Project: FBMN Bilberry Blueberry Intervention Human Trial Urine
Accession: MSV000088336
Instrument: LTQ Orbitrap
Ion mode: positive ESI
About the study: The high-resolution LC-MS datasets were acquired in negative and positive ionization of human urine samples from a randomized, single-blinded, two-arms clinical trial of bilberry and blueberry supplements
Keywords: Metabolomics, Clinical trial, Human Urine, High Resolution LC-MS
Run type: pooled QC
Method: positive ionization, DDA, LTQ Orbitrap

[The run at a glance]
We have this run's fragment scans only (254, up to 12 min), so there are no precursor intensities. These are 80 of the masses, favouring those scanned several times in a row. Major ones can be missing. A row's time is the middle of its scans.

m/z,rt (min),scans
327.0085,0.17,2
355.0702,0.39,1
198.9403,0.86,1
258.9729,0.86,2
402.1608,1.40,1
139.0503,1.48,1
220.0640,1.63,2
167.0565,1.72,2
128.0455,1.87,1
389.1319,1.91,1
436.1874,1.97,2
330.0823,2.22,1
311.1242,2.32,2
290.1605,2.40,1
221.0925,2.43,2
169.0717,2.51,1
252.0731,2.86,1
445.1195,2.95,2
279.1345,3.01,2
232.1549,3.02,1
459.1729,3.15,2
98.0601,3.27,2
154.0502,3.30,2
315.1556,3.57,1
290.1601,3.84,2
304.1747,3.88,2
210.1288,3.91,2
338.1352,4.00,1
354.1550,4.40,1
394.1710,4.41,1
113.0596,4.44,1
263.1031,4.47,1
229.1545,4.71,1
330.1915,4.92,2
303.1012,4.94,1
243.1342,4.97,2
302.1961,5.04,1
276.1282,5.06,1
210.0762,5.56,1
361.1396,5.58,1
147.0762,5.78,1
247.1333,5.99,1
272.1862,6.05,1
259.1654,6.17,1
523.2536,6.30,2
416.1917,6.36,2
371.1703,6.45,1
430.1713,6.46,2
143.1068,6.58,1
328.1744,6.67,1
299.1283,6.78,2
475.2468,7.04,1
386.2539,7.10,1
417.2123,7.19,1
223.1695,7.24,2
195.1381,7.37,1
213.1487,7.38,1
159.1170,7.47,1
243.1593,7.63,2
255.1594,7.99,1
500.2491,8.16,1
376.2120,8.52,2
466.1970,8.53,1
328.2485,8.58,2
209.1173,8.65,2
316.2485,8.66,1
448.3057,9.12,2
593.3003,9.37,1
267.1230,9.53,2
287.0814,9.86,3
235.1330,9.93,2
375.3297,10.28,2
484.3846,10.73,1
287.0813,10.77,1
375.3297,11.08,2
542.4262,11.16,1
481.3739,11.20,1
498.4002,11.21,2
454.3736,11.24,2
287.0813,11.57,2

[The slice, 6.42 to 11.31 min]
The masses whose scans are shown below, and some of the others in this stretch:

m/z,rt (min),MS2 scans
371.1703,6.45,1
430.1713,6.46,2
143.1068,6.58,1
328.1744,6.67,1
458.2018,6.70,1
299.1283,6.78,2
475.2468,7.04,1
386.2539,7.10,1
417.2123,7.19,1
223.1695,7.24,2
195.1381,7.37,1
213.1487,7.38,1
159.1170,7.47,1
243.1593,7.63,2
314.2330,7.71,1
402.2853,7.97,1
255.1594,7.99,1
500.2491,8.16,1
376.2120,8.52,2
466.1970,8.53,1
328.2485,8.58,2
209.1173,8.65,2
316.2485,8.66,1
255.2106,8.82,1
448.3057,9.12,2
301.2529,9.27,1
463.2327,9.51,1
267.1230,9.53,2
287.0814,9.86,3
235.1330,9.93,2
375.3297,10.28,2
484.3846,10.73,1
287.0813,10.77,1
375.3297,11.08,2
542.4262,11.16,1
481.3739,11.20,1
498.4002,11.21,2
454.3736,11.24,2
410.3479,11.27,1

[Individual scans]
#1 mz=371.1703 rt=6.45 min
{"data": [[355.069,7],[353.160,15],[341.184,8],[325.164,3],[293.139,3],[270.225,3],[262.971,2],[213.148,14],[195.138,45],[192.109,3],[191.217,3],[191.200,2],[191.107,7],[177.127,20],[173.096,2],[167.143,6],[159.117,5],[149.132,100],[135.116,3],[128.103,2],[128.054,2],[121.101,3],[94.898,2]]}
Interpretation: C18H27O8+; most likely C18H26O8 as [M+H]+. No structure assigned. (p = 0.72).
Peak formulas, by exact mass: 149.132 C11H17+ | 159.117 C12H15+ | 167.143 C11H19O+ | 177.127 C12H17O+ | 191.107 C12H15O2+ | 195.138 C12H19O2+ | 213.148 C12H21O3+ | 353.160 C18H25O7+

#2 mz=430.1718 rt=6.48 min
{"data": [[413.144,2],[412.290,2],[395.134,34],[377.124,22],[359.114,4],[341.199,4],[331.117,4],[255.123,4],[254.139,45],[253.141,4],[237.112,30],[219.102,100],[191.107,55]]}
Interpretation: The ion is C19H28NO10+. (p = 0.98).
Peak formulas, by exact mass: 191.107 C12H15O2+ | 219.102 C13H15O3+ | 237.112 C13H17O4+ | 254.139 C13H20NO4+ | 331.117 C18H19O6+ | 377.124 C19H21O8+ | 395.134 C19H23O9+

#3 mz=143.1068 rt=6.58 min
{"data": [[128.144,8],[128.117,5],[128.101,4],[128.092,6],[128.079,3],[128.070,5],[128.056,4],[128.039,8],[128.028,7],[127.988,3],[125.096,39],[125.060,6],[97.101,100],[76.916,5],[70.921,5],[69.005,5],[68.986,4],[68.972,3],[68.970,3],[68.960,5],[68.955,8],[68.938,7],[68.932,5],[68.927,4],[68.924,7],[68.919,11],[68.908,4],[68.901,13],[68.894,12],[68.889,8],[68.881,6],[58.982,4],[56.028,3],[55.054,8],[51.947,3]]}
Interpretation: The ion is C8H15O2+. (p = 0.99).
Possible structures for C8H14O2 [M+H]+ (probability): CCCC1CCCC(=O)O1: 0.10 | not listed: 0.90
Peak formulas, by exact mass: 55.054 C4H7+ | 97.101 C7H13+ | 125.096 C8H13O+

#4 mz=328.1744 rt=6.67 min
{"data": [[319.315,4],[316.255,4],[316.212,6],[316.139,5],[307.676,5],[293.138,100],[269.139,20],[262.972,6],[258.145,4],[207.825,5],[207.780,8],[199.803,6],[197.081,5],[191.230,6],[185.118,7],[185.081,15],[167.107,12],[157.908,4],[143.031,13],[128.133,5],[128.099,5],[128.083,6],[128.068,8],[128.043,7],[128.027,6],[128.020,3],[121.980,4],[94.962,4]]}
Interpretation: Candidate ion formulas, none certain: C16H26NO6+, score 0.22.

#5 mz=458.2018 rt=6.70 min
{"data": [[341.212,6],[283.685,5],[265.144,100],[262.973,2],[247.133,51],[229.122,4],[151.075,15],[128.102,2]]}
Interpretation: C21H32NO10+; most likely C21H28O10 as [M+NH4]+. No structure assigned. (p = 0.96). Class: Organooxygen compounds.
Possible structures for C21H28O10 [M+NH4]+ (probability): gamma-CEHC glucuronide, Cc1c(OC2OC(C(=O)O)C(O)C(O)C2O)cc2c(c1C)OC(C)(CCC(=O)O)CC2: 0.16 | not listed: 0.84
Peak formulas, by exact mass: 151.075 C9H11O2+ | 247.133 C15H19O3+ | 265.144 C15H21O4+

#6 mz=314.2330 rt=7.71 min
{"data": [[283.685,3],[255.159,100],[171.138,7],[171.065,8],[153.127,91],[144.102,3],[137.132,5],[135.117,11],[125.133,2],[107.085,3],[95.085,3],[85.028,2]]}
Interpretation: The ion is C17H32NO4+. (p = 1.00). Class: Fatty Acyls.
Peak formulas, by exact mass: 135.117 C10H15+ | 137.132 C10H17+ | 153.127 C10H17O+ | 171.065 C8H11O4+ | 171.138 C10H19O2+ | 255.159 C14H23O4+

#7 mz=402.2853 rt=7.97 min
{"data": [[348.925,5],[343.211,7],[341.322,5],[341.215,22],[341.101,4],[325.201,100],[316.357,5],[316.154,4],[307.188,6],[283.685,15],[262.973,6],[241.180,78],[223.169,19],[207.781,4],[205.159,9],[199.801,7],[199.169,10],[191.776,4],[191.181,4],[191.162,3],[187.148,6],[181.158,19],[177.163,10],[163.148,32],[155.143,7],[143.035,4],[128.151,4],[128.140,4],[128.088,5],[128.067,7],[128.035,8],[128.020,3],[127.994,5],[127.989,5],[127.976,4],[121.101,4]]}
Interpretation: The ion is C21H40NO6+. (p = 1.00). Class: Fatty Acyls.
Peak formulas, by exact mass: 121.101 C9H13+ | 155.143 C10H19O+ | 163.148 C12H19+ | 177.163 C13H21+ | 181.158 C12H21O+ | 187.148 C14H19+ | 199.169 C12H23O2+ | 205.159 C14H21O+ | 223.169 C14H23O2+ | 241.180 C14H25O3+ | 325.201 C18H29O5+ | 343.211 C18H31O6+

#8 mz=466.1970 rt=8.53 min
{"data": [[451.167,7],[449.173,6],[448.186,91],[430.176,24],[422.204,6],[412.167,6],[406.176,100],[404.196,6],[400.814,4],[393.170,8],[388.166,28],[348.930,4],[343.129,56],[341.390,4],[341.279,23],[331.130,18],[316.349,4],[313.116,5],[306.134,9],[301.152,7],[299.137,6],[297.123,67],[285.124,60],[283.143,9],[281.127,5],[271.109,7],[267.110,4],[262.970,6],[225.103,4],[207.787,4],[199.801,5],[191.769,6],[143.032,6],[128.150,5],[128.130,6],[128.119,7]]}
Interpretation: C25H28N3O6+; most likely C25H27N3O6 as [M+H]+. No structure assigned. (p = 0.94). Class: Tetrapyrroles and derivatives.
Possible structures for C25H27N3O6 [M+H]+ (probability): Uroerythrin, C=CC1=C(C)C(=O)N=C1C=c1[nH]c(=Cc2[nH]c(O)c(C)c2CCC(=O)O)c(CCC(=O)O)c1C: 0.25 | C=CC1=C(C)C(=Cc2[nH]c(C=C3NC(=O)C(C)=C3CCC(=O)O)c(CCC(=O)O)c2C)NC1=O: 0.23 | not listed: 0.52
Peak formulas, by exact mass: 128.119 C6H14N3+ | 283.143 C17H19N2O2+ | 285.124 C16H17N2O3+ | 297.123 C17H17N2O3+ | 299.137 C17H19N2O3+ | 306.134 C16H20NO5+ | 313.116 C17H17N2O4+ | 331.130 C20H17N3O2+• | 343.129 C18H19N2O5+ | 393.170 C24H25O5+ | 404.196 C24H26N3O3+ | 406.176 C23H24N3O4+ | 430.176 C25H24N3O4+ | 448.186 C25H26N3O5+

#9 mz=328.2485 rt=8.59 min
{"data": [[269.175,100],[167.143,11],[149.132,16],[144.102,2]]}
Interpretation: The ion is C18H34NO4+. (p = 1.00). Class: Fatty Acyls.
Peak formulas, by exact mass: 149.132 C11H17+ | 167.143 C11H19O+ | 269.175 C15H25O4+

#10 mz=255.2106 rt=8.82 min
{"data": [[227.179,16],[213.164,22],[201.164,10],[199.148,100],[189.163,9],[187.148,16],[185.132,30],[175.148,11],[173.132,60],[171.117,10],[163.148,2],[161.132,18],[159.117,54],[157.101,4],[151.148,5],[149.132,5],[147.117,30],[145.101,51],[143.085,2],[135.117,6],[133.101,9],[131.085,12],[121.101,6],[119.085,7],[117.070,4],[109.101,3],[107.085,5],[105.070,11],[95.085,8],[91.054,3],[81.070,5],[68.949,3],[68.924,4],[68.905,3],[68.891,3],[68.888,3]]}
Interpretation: The ion is C19H27+. (p = 1.00).
Peak formulas, by exact mass: 81.070 C6H9+ | 95.085 C7H11+ | 105.070 C8H9+ | 107.085 C8H11+ | 119.085 C9H11+ | 121.101 C9H13+ | 131.085 C10H11+ | 133.101 C10H13+ | 135.117 C10H15+ | 145.101 C11H13+ | 147.117 C11H15+ | 149.132 C11H17+ | 151.148 C11H19+ | 159.117 C12H15+ | 161.132 C12H17+ | 171.117 C13H15+ | 173.132 C13H17+ | 175.148 C13H19+ | 185.132 C14H17+ | 187.148 C14H19+ | 189.163 C14H21+ | 199.148 C15H19+ | 201.164 C15H21+ | 213.164 C16H21+ | 227.179 C17H23+

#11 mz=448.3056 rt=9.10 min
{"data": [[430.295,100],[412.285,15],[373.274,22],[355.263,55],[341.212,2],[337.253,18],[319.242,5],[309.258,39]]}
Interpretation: The ion is C26H42NO5+. (p = 1.00). Class: Steroids and steroid derivatives.
Peak formulas, by exact mass: 309.258 C23H33+ | 319.242 C24H31+ | 337.253 C24H33O+ | 355.263 C24H35O2+ | 373.274 C24H37O3+ | 412.285 C26H38NO3+ | 430.295 C26H40NO4+

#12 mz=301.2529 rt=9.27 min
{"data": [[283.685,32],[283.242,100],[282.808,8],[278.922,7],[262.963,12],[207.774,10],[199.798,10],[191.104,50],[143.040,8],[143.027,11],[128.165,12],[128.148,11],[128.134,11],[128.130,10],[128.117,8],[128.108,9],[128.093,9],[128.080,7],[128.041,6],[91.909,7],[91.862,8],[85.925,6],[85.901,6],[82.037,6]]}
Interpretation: Mass differences fit H2O to 283.242.

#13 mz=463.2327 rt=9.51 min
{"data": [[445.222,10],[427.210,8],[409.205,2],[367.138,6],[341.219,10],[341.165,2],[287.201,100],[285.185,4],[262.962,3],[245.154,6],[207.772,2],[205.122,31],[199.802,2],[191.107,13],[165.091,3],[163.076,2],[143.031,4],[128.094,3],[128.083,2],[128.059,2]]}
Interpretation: The ion is C25H35O8+. (p = 1.00).
Peak formulas, by exact mass: 191.107 C12H15O2+ | 205.122 C13H17O2+ | 287.201 C19H27O2+ | 367.138 C18H23O8+ | 427.210 C25H31O6+ | 445.222 C25H33O7+

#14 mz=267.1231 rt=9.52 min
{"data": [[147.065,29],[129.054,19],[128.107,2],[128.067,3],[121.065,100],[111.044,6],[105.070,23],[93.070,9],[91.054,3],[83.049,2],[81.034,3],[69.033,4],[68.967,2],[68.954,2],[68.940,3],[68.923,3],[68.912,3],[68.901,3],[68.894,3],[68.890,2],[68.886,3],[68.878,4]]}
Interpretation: The ion is C14H19O5+. (p = 0.99).
Peak formulas, by exact mass: 93.070 C7H9+ | 105.070 C8H9+ | 111.044 C6H7O2+ | 121.065 C8H9O+ | 129.054 C6H9O3+ | 147.065 C6H11O4+

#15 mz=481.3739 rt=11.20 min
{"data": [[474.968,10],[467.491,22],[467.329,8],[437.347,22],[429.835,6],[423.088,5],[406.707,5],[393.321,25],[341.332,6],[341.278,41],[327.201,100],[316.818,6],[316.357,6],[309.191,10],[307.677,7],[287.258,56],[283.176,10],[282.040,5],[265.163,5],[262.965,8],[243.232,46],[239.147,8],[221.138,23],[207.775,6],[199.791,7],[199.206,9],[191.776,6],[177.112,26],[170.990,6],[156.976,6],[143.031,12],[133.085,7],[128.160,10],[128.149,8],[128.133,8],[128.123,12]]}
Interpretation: Candidate ion formulas, none certain: C25H53O8+, score 0.40; C26H49N4O4+, score 0.11.

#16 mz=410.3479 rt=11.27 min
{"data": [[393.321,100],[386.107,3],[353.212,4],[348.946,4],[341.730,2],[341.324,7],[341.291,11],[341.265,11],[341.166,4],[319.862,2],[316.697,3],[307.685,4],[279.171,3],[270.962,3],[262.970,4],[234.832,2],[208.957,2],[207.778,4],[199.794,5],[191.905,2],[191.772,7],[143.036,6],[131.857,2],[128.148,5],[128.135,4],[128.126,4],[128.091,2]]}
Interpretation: Mass differences fit NH3 to 393.321.

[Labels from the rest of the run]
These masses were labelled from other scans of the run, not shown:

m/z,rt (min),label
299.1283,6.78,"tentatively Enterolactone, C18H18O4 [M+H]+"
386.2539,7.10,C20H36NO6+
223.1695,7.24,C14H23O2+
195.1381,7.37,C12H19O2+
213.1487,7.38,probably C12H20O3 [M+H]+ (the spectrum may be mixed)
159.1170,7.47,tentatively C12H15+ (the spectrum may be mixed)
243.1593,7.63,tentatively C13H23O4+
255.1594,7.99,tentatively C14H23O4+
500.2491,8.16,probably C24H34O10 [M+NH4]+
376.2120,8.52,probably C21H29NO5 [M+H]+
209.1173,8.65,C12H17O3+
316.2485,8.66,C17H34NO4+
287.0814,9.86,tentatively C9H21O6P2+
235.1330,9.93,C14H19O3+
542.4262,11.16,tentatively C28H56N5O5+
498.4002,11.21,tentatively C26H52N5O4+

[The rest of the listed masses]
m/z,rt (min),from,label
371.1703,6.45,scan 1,probably C18H26O8 [M+H]+
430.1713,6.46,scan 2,C19H28NO10+
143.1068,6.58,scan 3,C8H15O2+
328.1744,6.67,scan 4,unknown
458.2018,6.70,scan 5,probably C21H28O10 [M+NH4]+
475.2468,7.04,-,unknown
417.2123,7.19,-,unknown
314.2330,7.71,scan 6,C17H32NO4+
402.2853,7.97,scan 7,C21H40NO6+
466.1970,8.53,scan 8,probably C25H27N3O6 [M+H]+
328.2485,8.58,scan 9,C18H34NO4+
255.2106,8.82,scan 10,C19H27+
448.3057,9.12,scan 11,C26H42NO5+
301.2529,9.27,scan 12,unknown
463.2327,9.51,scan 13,C25H35O8+
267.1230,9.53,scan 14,C14H19O5+
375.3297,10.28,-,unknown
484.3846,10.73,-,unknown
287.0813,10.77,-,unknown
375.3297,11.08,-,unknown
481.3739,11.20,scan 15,unknown
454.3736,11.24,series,"likely a PEG-type polymer or detergent, in a series 44.026 Da apart in neutral mass"
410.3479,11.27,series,"likely a PEG-type polymer or detergent, in a series 44.026 Da apart in neutral mass"